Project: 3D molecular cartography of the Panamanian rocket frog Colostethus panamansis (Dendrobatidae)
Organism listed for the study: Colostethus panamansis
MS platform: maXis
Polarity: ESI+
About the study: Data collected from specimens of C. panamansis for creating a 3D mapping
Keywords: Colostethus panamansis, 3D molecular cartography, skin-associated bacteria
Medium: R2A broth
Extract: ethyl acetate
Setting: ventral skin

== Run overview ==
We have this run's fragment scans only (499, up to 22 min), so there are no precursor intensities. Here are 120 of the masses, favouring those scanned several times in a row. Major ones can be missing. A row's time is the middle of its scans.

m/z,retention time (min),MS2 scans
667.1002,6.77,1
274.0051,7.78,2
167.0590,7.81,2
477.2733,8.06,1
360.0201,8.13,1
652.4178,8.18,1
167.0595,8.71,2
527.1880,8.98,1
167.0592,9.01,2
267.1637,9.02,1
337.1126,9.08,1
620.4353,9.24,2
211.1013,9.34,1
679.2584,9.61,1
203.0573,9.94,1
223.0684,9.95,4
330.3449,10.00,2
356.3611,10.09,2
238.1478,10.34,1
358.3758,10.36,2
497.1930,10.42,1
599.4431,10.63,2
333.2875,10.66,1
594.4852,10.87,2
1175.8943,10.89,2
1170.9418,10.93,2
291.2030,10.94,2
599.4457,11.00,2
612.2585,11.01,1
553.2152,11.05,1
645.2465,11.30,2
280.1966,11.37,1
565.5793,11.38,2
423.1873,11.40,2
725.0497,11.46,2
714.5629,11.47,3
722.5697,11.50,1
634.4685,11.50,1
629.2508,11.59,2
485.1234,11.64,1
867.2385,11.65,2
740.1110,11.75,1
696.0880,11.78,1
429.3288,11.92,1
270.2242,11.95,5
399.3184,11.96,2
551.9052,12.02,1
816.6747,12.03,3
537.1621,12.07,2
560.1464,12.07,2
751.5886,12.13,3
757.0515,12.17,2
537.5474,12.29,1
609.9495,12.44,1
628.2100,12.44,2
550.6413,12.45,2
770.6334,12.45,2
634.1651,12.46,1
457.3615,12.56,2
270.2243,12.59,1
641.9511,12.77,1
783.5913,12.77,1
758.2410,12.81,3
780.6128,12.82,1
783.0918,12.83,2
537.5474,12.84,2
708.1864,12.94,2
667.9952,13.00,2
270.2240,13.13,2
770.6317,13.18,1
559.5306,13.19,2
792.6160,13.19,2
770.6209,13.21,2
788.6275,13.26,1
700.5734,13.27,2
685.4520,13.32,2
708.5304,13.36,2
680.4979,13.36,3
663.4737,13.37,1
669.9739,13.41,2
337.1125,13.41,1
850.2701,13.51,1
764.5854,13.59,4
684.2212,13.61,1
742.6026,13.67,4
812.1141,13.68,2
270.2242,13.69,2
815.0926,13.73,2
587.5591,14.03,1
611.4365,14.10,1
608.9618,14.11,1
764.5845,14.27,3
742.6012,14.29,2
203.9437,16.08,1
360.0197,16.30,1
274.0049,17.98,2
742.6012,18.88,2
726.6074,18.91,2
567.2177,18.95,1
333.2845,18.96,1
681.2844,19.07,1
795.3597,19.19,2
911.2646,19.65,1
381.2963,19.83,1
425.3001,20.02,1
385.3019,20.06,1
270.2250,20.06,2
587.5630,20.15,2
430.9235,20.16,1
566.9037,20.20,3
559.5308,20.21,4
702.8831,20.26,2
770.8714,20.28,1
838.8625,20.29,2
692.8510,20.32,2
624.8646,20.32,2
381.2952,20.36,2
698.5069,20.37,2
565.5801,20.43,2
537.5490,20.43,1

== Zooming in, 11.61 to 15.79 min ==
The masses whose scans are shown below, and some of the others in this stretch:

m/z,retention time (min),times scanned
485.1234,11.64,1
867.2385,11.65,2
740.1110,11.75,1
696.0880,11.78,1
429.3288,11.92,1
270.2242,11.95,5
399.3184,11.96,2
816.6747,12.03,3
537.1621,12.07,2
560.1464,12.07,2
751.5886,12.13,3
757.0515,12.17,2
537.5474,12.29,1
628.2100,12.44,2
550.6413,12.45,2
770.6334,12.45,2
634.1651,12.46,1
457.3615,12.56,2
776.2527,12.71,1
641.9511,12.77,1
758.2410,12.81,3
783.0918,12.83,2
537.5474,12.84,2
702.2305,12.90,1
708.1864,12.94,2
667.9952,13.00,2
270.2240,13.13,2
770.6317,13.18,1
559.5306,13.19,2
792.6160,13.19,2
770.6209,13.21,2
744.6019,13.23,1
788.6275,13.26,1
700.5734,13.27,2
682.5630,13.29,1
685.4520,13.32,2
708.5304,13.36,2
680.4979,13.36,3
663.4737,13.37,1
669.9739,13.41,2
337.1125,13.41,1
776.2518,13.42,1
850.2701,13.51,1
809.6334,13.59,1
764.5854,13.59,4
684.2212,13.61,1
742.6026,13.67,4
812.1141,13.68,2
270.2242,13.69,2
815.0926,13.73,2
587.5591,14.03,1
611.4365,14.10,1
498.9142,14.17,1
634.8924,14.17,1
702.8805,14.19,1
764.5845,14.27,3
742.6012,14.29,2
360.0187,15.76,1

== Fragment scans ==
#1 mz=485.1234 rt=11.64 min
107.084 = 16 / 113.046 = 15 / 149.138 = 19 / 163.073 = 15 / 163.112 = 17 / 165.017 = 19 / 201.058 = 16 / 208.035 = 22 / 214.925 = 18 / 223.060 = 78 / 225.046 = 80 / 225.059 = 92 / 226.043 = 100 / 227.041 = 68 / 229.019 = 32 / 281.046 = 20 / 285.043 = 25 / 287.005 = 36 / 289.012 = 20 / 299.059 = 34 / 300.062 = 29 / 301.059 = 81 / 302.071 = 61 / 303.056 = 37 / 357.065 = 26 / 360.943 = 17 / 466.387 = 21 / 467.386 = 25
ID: Tentative formulas, best first: C20H25N2O10S+, score 0.08. By mass alone: 149.138 C5H17N4O+.

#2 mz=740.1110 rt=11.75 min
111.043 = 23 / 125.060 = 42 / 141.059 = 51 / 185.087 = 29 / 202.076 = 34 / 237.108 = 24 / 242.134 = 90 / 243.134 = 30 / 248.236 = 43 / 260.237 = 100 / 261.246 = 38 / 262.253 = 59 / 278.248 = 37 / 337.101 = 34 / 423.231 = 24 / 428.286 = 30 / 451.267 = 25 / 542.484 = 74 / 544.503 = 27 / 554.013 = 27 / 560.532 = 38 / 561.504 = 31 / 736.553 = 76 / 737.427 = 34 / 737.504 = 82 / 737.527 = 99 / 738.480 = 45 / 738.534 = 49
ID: Unassigned.

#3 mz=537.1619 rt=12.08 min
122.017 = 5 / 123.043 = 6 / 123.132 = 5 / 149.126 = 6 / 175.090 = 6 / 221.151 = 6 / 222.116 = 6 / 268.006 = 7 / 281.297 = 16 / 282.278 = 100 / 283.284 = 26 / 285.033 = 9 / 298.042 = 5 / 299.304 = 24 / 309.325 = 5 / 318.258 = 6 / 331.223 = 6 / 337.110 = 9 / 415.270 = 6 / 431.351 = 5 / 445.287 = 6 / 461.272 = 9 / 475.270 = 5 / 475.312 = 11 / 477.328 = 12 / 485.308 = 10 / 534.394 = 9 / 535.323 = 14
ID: Likely siloxane background ion. A better scan would help confirm this. (p = 0.64)

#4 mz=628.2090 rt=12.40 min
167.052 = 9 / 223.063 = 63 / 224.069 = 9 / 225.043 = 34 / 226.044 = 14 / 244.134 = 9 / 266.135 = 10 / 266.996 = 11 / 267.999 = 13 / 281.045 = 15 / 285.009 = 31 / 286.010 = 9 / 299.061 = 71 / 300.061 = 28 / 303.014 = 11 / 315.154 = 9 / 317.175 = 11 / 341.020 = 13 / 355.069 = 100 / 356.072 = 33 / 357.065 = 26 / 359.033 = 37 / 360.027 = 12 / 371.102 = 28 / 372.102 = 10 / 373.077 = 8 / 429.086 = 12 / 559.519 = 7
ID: Likely siloxane background ion. A better scan would help confirm this. (p = 0.77)

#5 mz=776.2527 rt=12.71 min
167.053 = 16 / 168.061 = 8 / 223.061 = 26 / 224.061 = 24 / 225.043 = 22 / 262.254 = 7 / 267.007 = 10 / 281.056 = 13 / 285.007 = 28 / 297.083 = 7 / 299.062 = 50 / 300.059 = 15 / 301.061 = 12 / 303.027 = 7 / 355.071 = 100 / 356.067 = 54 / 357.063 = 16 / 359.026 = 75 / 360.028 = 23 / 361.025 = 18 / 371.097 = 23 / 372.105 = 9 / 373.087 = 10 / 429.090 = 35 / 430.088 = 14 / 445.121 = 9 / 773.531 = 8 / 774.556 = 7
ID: Likely siloxane background ion. (p = 0.95)

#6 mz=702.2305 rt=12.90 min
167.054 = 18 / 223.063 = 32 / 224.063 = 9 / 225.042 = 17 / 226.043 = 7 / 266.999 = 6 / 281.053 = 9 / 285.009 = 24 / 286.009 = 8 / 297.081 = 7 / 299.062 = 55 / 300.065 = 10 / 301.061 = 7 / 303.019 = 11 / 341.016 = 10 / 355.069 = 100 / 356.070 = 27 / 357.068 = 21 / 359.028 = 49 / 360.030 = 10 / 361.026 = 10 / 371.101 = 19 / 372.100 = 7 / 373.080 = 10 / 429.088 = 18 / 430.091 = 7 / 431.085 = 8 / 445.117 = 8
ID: Likely siloxane background ion. (p = 0.95)

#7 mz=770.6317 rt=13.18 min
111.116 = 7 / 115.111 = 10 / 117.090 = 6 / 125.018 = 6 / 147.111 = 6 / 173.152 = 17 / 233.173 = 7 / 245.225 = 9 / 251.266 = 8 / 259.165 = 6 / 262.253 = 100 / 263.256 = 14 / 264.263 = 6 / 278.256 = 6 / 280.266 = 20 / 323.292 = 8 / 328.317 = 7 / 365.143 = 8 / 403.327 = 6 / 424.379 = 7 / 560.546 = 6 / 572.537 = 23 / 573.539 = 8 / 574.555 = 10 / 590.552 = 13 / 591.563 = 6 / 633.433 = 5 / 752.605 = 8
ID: By mass alone: 147.111 C6H15N2O2+, 111.116 C8H15+.

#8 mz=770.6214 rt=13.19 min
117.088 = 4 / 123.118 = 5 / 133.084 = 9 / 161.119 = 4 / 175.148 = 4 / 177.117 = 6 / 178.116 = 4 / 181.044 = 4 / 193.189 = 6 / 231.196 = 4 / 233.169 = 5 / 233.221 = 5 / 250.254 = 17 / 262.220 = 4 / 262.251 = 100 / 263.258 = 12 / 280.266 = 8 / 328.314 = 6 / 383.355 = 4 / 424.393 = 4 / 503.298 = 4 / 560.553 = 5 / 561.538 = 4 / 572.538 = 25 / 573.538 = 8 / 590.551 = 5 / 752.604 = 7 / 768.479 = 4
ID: Likely the lipid HexCer 38:2;O3 (C44H83NO9, [M+H]+). (p = 0.75).
Annotated peaks:
752.604: C44H82NO8+ (loss of H2O)
590.551: C38H72NO3+
573.538: C42H69+
572.538: C38H70NO2+
561.538: C41H69+
280.266: C18H34NO+
262.251: C18H32N+
262.220: C17H28NO+
250.254: C17H32N+
231.196: C13H27O3+
161.119: C8H17O3+
123.118: C9H15+

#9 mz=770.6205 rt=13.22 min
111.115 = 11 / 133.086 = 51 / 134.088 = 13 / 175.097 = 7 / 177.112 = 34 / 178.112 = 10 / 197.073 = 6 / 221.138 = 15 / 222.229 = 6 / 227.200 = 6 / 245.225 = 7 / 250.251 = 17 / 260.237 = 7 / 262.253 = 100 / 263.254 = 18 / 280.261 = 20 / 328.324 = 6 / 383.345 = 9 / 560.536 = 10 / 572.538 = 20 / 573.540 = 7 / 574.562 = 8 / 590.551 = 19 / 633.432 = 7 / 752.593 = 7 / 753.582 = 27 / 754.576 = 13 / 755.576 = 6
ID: Likely the lipid HexCer 38:2;O3 (C44H83NO9, [M+H]+). (p = 0.75).
Annotated peaks:
754.576: C43H80NO9+ (loss of CH4)
753.582: C44H81O9+ (loss of NH3)
590.551: C38H72NO3+
574.562: C38H72NO2+
572.538: C38H70NO2+
560.536: C37H70NO2+
328.324: C20H42NO2+
280.261: C18H34NO+
262.253: C18H32N+
260.237: C18H30N+
250.251: C17H32N+
245.225: C18H29+
227.200: C14H27O2+
175.097: C8H15O4+
111.115: C8H15+

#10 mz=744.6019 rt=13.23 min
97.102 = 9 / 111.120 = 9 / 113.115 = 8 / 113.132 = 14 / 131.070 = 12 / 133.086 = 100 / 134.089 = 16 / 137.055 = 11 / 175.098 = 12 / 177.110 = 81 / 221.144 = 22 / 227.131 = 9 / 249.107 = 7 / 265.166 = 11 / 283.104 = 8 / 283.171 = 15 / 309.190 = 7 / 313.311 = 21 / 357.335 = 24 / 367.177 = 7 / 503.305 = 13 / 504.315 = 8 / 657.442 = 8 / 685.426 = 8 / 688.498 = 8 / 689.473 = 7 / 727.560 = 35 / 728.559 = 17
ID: Tentative formulas, best first: C42H82NO9+, score 0.26. By mass alone: 113.132 C8H17+, 97.102 C7H13+.

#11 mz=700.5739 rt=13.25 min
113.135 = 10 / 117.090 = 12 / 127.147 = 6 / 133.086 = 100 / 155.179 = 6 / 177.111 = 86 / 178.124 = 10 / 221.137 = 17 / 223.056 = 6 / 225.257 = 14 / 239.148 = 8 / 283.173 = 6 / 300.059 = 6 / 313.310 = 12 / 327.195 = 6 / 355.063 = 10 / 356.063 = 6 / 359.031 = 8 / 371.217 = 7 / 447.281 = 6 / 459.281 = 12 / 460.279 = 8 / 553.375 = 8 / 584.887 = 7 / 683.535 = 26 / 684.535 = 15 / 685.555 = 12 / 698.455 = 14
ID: Ion formula probably C40H78NO8+. (p = 0.59).
Annotated peaks:
684.535: C39H74NO8+ (loss of CH4)
327.195: C21H27O3+
313.310: C20H41O2+
283.173: C12H27O7+
239.148: C10H23O6+
225.257: C16H33+
178.124: C11H16NO+
155.179: C11H23+
127.147: C9H19+
117.090: C6H13O2+

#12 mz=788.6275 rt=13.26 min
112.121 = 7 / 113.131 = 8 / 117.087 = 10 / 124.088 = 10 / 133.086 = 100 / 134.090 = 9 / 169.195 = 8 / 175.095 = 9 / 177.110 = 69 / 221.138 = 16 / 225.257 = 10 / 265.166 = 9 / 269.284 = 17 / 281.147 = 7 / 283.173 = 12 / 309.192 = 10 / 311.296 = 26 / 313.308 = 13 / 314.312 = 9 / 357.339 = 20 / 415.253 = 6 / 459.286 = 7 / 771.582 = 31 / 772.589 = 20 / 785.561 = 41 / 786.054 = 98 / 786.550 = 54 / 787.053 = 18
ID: Ion formula probably C44H86NO10+. Another ion of the same compound would help confirm this. (p = 0.50).
Annotated peaks:
772.589: C43H82NO10+ (loss of CH4)
415.253: C18H39O10+
357.339: C22H45O3+
313.308: C20H41O2+
311.296: C20H39O2+
309.192: C14H29O7+
283.173: C12H27O7+
269.284: C18H37O+
265.166: C12H25O6+
225.257: C16H33+
175.095: C8H15O4+
169.195: C12H25+
113.131: C8H17+

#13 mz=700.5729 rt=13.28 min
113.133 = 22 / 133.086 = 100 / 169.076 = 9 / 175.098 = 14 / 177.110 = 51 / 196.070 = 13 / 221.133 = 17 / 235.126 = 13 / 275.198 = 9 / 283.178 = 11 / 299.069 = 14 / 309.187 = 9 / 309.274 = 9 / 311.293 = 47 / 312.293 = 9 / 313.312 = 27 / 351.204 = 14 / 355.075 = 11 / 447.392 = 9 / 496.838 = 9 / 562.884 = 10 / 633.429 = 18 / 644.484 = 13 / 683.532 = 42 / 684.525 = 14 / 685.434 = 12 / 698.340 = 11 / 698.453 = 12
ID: Ion formula probably C40H78NO8+. (p = 0.76).
Annotated peaks:
351.204: C16H31O8+
313.312: C20H41O2+
312.293: C19H38NO2+
311.293: C20H39O2+
309.187: C21H25O2+
275.198: C18H27O2+
221.133: C17H17+
175.098: C8H15O4+
113.133: C8H17+

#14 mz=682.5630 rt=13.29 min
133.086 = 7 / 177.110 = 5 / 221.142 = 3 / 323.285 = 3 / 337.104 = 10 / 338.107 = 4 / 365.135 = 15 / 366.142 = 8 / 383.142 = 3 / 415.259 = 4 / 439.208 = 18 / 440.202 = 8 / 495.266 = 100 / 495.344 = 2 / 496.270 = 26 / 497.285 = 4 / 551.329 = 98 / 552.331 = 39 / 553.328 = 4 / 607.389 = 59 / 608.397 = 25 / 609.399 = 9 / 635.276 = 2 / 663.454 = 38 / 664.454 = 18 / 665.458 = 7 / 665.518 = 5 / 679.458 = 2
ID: Ion formula probably C40H76NO7+. Another ion of the same compound would help confirm this. Some main peaks are unassigned, so the spectrum may be mixed.

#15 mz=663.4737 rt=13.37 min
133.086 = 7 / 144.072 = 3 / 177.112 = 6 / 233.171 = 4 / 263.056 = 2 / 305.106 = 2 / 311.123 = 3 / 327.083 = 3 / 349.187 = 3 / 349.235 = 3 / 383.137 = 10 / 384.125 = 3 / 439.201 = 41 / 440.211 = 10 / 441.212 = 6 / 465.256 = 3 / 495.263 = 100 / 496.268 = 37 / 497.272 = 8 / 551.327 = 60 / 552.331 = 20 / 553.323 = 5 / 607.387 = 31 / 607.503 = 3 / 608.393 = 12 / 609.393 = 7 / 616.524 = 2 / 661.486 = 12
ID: Ion formula probably C37H68NaO8+. The call may need more than this one scan. Some main peaks are unassigned, so the spectrum may be mixed.

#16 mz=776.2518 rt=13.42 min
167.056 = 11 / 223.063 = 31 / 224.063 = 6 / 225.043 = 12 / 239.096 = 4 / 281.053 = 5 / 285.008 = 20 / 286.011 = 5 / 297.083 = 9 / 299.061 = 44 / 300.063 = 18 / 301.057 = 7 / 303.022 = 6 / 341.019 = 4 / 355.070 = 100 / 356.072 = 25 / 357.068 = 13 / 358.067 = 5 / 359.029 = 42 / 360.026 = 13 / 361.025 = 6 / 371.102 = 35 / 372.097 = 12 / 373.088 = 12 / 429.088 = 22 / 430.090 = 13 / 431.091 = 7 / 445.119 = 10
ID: Likely siloxane background ion. (p = 0.95)

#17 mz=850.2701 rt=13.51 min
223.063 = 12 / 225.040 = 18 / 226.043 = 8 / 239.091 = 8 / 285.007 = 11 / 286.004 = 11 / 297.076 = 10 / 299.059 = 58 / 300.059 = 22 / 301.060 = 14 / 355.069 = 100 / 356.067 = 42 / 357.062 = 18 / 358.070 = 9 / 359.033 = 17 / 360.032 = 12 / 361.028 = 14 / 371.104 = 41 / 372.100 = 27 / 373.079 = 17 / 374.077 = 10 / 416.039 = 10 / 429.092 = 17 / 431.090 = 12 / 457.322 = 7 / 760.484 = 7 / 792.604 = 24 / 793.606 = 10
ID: Likely siloxane background ion. (p = 0.95)

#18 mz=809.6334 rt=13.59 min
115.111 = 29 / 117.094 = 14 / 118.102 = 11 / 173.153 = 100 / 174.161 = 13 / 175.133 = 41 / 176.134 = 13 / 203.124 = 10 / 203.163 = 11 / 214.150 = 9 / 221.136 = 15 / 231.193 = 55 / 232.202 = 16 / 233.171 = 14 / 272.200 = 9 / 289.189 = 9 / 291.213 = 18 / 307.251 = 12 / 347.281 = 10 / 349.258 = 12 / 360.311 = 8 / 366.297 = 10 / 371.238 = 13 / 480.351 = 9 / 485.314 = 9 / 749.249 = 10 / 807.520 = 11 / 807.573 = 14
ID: By mass alone: 174.161 C8H20N3O+.

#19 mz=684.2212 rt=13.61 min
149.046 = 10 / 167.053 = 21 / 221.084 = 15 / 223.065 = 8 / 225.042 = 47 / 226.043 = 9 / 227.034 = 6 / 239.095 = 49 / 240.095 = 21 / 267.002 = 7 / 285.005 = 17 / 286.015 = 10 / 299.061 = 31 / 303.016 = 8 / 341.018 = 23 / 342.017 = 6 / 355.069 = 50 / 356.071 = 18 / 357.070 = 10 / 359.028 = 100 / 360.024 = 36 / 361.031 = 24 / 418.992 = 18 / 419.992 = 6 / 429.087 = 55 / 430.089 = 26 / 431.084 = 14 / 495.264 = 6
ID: Likely siloxane background ion. (p = 0.95)

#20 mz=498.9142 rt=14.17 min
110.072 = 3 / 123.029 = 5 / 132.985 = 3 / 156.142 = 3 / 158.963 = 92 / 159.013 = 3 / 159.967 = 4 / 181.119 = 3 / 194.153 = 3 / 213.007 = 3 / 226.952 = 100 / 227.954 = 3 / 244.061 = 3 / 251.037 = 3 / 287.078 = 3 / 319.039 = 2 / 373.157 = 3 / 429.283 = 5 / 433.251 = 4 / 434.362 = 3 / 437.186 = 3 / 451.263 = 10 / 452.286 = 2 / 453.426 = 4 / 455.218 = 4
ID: Likely inorganic or metal-containing ion. (p = 0.80)

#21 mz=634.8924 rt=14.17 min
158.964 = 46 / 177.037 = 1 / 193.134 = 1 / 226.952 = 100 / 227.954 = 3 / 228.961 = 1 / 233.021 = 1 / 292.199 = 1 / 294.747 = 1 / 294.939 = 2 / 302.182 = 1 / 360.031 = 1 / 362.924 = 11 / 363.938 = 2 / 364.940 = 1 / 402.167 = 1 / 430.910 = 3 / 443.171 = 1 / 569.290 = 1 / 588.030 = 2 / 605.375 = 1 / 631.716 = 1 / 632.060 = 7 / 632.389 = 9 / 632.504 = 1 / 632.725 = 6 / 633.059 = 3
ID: Likely inorganic or metal-containing ion. (p = 0.80)

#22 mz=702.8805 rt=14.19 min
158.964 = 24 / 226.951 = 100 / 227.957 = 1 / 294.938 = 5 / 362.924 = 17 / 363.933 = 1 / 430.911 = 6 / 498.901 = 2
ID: Likely salt cluster ion: C10O10F15Na6+. (p = 0.64)

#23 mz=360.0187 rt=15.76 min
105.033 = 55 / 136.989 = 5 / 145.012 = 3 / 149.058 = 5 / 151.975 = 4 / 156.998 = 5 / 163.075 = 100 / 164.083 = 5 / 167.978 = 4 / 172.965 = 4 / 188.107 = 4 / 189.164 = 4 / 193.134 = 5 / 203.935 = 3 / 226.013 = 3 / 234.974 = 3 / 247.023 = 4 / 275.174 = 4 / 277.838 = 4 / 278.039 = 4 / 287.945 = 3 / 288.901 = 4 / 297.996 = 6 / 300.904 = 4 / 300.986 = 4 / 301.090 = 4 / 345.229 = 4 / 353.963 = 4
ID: Tentative formulas, best first: C11H15NNaO7S2+, score 0.24.

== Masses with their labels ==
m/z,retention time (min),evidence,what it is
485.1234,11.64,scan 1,unknown
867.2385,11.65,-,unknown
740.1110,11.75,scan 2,unknown
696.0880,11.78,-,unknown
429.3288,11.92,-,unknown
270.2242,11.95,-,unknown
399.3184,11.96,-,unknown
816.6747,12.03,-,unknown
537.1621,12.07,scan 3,probably a siloxane background ion
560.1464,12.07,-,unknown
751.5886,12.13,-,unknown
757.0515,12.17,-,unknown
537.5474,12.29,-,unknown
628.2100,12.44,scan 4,probably a siloxane background ion
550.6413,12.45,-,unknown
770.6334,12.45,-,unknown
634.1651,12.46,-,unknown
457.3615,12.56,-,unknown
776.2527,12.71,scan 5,probably a siloxane background ion
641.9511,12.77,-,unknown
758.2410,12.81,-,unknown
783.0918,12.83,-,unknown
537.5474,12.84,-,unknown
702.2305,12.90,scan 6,probably a siloxane background ion
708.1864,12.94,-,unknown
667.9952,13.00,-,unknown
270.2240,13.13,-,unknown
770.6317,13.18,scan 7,unknown
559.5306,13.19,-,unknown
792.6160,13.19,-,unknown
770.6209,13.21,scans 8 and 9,"likely HexCer 38:2;O3, C44H83NO9 [M+H]+"
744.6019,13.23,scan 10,unknown
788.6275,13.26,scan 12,tentatively C44H86NO10+
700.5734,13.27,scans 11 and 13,tentatively C40H78NO8+
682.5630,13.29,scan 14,tentatively C40H76NO7+ (the spectrum may be mixed)
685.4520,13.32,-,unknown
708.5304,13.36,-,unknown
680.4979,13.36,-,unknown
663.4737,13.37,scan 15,tentatively C37H68NaO8+ (the spectrum may be mixed)
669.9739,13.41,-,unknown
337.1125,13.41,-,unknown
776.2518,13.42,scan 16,probably a siloxane background ion
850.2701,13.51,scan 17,probably a siloxane background ion
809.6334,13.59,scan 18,unknown
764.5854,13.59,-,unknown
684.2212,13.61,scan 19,probably a siloxane background ion
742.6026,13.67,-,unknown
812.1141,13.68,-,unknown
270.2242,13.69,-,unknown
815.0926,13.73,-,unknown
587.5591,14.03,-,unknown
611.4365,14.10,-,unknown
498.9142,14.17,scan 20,probably an inorganic or metal-containing ion
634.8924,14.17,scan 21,probably an inorganic or metal-containing ion
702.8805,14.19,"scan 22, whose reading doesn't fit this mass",unknown
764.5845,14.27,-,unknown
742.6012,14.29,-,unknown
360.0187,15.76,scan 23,unknown